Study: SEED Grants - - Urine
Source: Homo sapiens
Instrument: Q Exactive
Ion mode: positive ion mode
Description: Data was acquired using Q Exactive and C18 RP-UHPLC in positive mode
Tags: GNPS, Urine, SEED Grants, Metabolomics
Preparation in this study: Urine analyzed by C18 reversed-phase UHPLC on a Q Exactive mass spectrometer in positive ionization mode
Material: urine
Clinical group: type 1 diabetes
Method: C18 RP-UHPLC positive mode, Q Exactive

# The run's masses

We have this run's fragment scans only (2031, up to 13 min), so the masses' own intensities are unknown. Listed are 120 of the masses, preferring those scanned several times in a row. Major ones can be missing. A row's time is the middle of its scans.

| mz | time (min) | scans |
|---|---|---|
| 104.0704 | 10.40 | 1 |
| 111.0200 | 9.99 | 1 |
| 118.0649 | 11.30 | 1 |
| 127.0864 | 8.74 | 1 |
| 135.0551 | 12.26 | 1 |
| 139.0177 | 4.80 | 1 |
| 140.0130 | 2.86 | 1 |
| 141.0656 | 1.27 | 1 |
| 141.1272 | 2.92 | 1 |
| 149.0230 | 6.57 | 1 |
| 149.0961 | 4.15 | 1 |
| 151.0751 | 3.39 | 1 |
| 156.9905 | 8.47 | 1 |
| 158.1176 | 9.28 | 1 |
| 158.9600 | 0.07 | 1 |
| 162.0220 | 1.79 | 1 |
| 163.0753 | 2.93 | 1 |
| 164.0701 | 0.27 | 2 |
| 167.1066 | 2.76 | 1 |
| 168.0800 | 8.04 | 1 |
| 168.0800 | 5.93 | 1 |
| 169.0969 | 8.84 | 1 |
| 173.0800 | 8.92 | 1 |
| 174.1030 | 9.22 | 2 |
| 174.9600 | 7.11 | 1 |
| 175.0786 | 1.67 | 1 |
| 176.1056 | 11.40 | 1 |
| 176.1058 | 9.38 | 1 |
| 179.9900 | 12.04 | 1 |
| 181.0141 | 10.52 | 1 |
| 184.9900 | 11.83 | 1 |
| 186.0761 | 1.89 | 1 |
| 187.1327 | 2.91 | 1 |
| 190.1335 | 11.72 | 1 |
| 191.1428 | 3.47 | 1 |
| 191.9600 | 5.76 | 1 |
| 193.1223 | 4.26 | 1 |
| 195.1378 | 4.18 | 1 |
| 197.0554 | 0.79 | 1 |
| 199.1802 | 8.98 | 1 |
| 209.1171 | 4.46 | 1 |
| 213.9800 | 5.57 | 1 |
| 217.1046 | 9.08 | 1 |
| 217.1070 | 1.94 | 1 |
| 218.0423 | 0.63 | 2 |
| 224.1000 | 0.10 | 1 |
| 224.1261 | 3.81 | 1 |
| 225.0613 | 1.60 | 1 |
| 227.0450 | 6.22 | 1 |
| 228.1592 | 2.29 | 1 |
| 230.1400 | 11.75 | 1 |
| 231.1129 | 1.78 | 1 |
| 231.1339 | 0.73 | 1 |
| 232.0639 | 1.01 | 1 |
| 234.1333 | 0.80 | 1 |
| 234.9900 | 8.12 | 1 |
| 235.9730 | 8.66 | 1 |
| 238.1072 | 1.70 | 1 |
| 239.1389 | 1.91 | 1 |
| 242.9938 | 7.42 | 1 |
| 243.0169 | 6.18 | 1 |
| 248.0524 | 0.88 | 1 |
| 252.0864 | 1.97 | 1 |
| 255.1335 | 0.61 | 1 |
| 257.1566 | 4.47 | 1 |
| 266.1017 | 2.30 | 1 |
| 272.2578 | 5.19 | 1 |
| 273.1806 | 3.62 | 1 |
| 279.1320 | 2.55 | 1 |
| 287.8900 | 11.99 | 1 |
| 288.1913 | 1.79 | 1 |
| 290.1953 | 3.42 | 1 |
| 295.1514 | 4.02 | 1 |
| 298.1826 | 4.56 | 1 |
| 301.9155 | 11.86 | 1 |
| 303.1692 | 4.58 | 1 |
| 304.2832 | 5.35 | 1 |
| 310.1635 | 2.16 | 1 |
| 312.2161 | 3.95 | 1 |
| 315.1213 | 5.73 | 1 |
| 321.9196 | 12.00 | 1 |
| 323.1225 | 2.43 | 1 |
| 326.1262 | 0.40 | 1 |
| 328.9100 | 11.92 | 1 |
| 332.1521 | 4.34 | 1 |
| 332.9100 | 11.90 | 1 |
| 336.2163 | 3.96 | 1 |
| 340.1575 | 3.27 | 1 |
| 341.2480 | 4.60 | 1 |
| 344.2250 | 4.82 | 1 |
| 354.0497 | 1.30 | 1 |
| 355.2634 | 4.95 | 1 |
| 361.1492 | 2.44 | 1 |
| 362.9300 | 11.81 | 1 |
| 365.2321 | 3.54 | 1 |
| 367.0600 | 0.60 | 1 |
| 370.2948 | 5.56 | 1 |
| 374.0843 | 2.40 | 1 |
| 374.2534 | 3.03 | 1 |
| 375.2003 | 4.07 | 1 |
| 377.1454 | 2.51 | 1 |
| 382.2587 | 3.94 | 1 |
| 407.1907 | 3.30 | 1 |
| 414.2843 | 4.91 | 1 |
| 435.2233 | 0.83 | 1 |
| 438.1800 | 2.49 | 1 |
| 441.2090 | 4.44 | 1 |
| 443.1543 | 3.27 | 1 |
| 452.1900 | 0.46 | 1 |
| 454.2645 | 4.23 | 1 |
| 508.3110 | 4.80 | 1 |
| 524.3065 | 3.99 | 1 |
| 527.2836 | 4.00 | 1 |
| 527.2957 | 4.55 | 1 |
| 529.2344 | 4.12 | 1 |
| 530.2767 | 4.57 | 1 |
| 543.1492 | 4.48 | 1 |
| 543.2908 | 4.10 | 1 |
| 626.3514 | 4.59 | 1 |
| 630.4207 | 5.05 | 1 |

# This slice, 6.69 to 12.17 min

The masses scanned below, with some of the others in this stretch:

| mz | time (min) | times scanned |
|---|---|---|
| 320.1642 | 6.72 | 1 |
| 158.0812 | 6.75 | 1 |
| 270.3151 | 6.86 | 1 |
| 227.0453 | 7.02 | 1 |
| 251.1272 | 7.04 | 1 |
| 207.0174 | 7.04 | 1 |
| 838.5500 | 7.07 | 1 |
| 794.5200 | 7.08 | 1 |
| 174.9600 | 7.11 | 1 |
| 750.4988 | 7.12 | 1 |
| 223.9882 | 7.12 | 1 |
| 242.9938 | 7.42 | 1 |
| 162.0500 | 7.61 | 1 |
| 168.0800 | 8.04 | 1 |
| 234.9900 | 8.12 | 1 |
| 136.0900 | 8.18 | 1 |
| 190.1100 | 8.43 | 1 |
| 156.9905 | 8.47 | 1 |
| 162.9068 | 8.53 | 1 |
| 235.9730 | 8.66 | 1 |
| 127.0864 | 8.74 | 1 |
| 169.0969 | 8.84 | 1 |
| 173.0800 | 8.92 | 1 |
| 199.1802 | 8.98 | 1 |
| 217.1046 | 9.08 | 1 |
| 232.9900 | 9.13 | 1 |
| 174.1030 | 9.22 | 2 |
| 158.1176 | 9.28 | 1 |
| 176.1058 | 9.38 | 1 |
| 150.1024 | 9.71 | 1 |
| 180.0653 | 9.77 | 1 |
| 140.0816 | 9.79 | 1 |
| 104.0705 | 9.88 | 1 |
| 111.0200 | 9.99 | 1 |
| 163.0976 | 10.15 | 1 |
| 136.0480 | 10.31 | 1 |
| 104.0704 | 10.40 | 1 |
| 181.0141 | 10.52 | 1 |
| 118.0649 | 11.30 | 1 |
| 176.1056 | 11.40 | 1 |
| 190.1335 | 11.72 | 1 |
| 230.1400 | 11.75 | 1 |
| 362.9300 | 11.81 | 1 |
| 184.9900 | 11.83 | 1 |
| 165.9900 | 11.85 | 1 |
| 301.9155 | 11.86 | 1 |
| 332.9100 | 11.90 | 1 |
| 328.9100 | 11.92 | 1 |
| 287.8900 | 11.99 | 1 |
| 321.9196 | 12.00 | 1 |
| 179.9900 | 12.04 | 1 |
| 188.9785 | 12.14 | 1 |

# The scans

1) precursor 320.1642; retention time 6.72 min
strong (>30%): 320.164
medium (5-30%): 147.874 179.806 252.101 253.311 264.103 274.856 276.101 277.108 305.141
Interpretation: Ion formula probably C21H22NO2+.

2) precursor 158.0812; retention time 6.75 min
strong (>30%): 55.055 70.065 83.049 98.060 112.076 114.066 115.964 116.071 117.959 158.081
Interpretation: C7H12NO3+; most likely C7H11NO3 as [M+H]+. No structure assigned.
Chance of each structure for C7H11NO3 [M+H]+: Paramethadione, CCC1(C)OC(=O)N(C)C1=O (0.08); Tiglylglycine, CC=C(C)C(=O)NCC(=O)O (0.08); CC(C)=CC(=O)NCC(=O)O (0.04); something else (0.80)
Peak formulas, by exact mass: m/z 158.081 C7H12NO3+ precursor; m/z 116.071 C5H10NO2+; m/z 112.076 C6H10NO+; m/z 98.060 C5H8NO+; m/z 83.049 C5H7O+; m/z 70.065 C4H8N+; m/z 55.055 C4H7+

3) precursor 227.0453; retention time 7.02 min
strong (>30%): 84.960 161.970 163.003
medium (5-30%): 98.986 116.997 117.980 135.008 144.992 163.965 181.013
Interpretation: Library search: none. Formula: undetermined.

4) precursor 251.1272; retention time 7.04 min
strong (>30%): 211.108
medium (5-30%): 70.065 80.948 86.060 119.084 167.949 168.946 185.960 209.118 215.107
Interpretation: Ion formula probably C14H19O4+. This spectrum alone may not be enough to confirm it. Much of the strong signal is not assigned to this ion.

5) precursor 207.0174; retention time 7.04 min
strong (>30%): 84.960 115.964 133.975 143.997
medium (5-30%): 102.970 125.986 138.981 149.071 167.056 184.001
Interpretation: Likely inorganic or metal-containing ion.

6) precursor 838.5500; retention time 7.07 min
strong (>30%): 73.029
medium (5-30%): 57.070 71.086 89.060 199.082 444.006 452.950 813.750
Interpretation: C42H80NO15+; most likely C42H76O15 as [M+NH4]+. No structure assigned. This scan alone may not settle the call.
Chance of each structure for C42H76O15 [M+NH4]+: CCCCCCCCCc1ccc(OCCOCCOCCOCCOCCOCCOCCOCCOCCOCCOCCOCCOCCC(=O)O)cc1 (0.14); CCCCCCCCCc1ccc(OCCOCCOCCOCCOCCOCCOCCOCCOCCOCCOCCOCCOCCOC=O)cc1 (in silico) (0.09); CCCCCCCCCc1ccc(OCCOCCOCCOCCOCCOCCOCCOCCOCCOCCOCCOCCOCC(=O)OC)cc1 (0.04); something else (0.73)
Peak formulas, by exact mass: m/z 199.082 C6H15O7+; m/z 89.060 C4H9O2+; m/z 73.029 C3H5O2+; m/z 71.086 C5H11+; m/z 57.070 C4H9+

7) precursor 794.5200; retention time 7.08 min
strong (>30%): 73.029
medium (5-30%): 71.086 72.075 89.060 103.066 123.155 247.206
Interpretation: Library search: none. Formula: undetermined. Small ions: 89.060 C4H9O2+, 73.029 C3H5O2+, 71.086 C5H11+.

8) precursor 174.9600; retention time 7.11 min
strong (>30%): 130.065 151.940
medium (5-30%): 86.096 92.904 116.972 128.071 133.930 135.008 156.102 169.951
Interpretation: Likely inorganic or metal-containing ion. This scan alone may not settle the call.

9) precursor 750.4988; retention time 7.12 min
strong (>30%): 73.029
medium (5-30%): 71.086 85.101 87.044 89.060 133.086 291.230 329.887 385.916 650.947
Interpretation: C38H72NO13+; most likely C38H68O13 as [M+NH4]+. No structure assigned. Class: Phenol ethers.
Chance of each structure for C38H68O13 [M+NH4]+: CCCCCCCCCc1ccc(OCCOCCOCCOCCOCCOCCOCCOCCOCCOCCOCCC(=O)O)cc1 (0.13); CCCCCCCCCc1ccc(OCCOCCOCCOCCOCCOCCOCCOCCOCCOCCOCC(=O)OC)cc1 (0.10); CCCCCCCCCc1ccc(OCCOCCOCCOCCOCCOCCOCCOCCOCCOCCOCCOC=O)cc1 (in silico) (0.10); something else (0.67)
Peak formulas, by exact mass: m/z 133.086 C6H13O3+; m/z 89.060 C4H9O2+; m/z 87.044 C4H7O2+; m/z 85.101 C6H13+; m/z 73.029 C3H5O2+; m/z 71.086 C5H11+

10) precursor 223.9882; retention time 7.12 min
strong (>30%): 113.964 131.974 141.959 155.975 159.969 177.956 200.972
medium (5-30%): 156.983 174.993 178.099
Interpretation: Likely inorganic or metal-containing ion.

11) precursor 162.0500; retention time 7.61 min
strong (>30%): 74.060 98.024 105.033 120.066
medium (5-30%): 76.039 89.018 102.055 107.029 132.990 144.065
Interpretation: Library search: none. Formula: undetermined. Small ions: 76.039 C2H6NO2+.

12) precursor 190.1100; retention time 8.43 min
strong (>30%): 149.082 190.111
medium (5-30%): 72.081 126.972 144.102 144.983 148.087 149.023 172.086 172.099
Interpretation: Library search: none. Formula: undetermined. Neutral losses: H2O to 172.099. Small ions: 149.082 C7H9N4+, 148.087 C8H10N3+, 72.081 C4H10N+.

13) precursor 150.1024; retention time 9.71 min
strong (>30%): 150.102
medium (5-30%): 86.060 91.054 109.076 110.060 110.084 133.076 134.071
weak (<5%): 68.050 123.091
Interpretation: Ion formula C8H12N3+; adduct and structure open.
Peak formulas, by exact mass: m/z 150.102 C8H12N3+ precursor; m/z 134.071 C7H8N3+; m/z 133.076 C8H9N2+; m/z 123.091 C7H11N2+; m/z 109.076 C6H9N2+; m/z 91.054 C7H7+; m/z 68.050 C4H6N+

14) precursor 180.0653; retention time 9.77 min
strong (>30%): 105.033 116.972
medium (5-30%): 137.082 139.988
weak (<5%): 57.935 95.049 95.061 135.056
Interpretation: Ion formula C9H10NO3+; adduct and structure open. Class: Benzene and substituted derivatives.
Peak formulas, by exact mass: m/z 105.033 C7H5O+

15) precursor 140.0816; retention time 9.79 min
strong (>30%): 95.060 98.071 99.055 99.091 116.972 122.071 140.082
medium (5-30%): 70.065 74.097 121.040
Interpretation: Ion formula C6H10N3O+; adduct and structure open. Class: Organonitrogen compounds.
Peak formulas, by exact mass: m/z 140.082 C6H10N3O+ precursor; m/z 122.071 C6H8N3+; m/z 99.055 C4H7N2O+; m/z 98.071 C4H8N3+; m/z 95.060 C5H7N2+; m/z 70.065 C4H8N+

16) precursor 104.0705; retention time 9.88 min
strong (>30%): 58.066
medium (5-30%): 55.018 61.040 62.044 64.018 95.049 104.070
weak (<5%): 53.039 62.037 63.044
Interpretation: C4H10NO2+; most likely C4H9NO2 as [M+H]+. No structure assigned. Class: Carboxylic acids and derivatives.
Chance of each structure for C4H9NO2 [M+H]+: 2-aminobutyric acid, CCC(N)C(=O)O (0.21); Dimethylglycine, CN(C)CC(=O)O (0.08); something else (0.71)
Peak formulas, by exact mass: m/z 104.070 C4H10NO2+ precursor; m/z 58.066 C3H8N+; m/z 55.018 C3H3O+

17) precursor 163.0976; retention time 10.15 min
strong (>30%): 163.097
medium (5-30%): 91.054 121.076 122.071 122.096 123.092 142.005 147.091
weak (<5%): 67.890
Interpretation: Ion formula C8H11N4+; adduct and structure open.
Peak formulas, by exact mass: m/z 163.097 C8H11N4+ precursor; m/z 123.092 C7H11N2+; m/z 122.071 C6H8N3+; m/z 121.076 C7H9N2+

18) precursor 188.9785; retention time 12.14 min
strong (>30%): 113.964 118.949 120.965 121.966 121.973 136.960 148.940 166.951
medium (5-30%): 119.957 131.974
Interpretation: Likely inorganic or metal-containing ion.

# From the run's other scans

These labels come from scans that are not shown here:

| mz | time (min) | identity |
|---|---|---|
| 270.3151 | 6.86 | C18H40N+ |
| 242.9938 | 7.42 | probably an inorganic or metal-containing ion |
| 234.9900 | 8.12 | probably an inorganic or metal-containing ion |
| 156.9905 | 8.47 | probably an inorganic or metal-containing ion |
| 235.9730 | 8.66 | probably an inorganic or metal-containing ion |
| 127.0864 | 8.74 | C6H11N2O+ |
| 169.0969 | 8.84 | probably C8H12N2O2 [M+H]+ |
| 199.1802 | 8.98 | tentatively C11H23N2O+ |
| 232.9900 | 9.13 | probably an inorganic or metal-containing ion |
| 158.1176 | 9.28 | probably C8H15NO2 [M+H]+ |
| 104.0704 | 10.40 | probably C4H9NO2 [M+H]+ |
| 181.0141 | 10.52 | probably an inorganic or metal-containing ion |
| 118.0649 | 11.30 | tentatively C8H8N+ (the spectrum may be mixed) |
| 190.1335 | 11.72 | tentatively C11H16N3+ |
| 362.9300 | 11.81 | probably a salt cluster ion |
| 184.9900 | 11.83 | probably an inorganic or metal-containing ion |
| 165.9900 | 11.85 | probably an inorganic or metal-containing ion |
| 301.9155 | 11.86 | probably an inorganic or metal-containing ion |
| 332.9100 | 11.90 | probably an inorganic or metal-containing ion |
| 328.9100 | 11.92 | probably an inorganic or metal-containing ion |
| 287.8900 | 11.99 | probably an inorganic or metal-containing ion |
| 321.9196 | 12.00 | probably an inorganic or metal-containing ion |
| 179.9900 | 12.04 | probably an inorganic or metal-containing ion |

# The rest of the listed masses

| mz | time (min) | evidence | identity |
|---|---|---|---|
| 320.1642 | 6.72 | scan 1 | tentatively C21H22NO2+ |
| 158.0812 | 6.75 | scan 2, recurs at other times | probably C7H11NO3 [M+H]+ (perhaps background, or a peak's tail) |
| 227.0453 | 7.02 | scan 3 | not assigned |
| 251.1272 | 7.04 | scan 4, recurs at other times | tentatively C14H19O4+ (the spectrum may be mixed) (perhaps background, or a peak's tail) |
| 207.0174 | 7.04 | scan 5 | probably an inorganic or metal-containing ion |
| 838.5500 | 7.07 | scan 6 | probably C42H76O15 [M+NH4]+ |
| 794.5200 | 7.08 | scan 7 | not assigned |
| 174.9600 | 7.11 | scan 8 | probably an inorganic or metal-containing ion |
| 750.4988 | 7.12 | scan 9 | probably C38H68O13 [M+NH4]+ |
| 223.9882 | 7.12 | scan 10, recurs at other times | probably an inorganic or metal-containing ion (perhaps background, or a peak's tail) |
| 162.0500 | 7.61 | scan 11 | not assigned |
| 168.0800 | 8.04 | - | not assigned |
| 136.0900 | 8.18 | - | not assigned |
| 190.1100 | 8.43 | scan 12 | not assigned |
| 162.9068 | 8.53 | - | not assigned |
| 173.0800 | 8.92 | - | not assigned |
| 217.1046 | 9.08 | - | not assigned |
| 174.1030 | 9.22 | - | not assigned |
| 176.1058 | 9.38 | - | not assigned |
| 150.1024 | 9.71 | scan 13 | C8H12N3+ |
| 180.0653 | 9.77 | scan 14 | C9H10NO3+ |
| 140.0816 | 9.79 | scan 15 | C6H10N3O+ |
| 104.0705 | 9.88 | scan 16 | probably C4H9NO2 [M+H]+ |
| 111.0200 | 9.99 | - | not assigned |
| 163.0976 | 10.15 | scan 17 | C8H11N4+ |
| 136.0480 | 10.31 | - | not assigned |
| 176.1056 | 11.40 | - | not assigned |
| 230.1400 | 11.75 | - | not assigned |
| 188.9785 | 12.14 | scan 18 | probably an inorganic or metal-containing ion |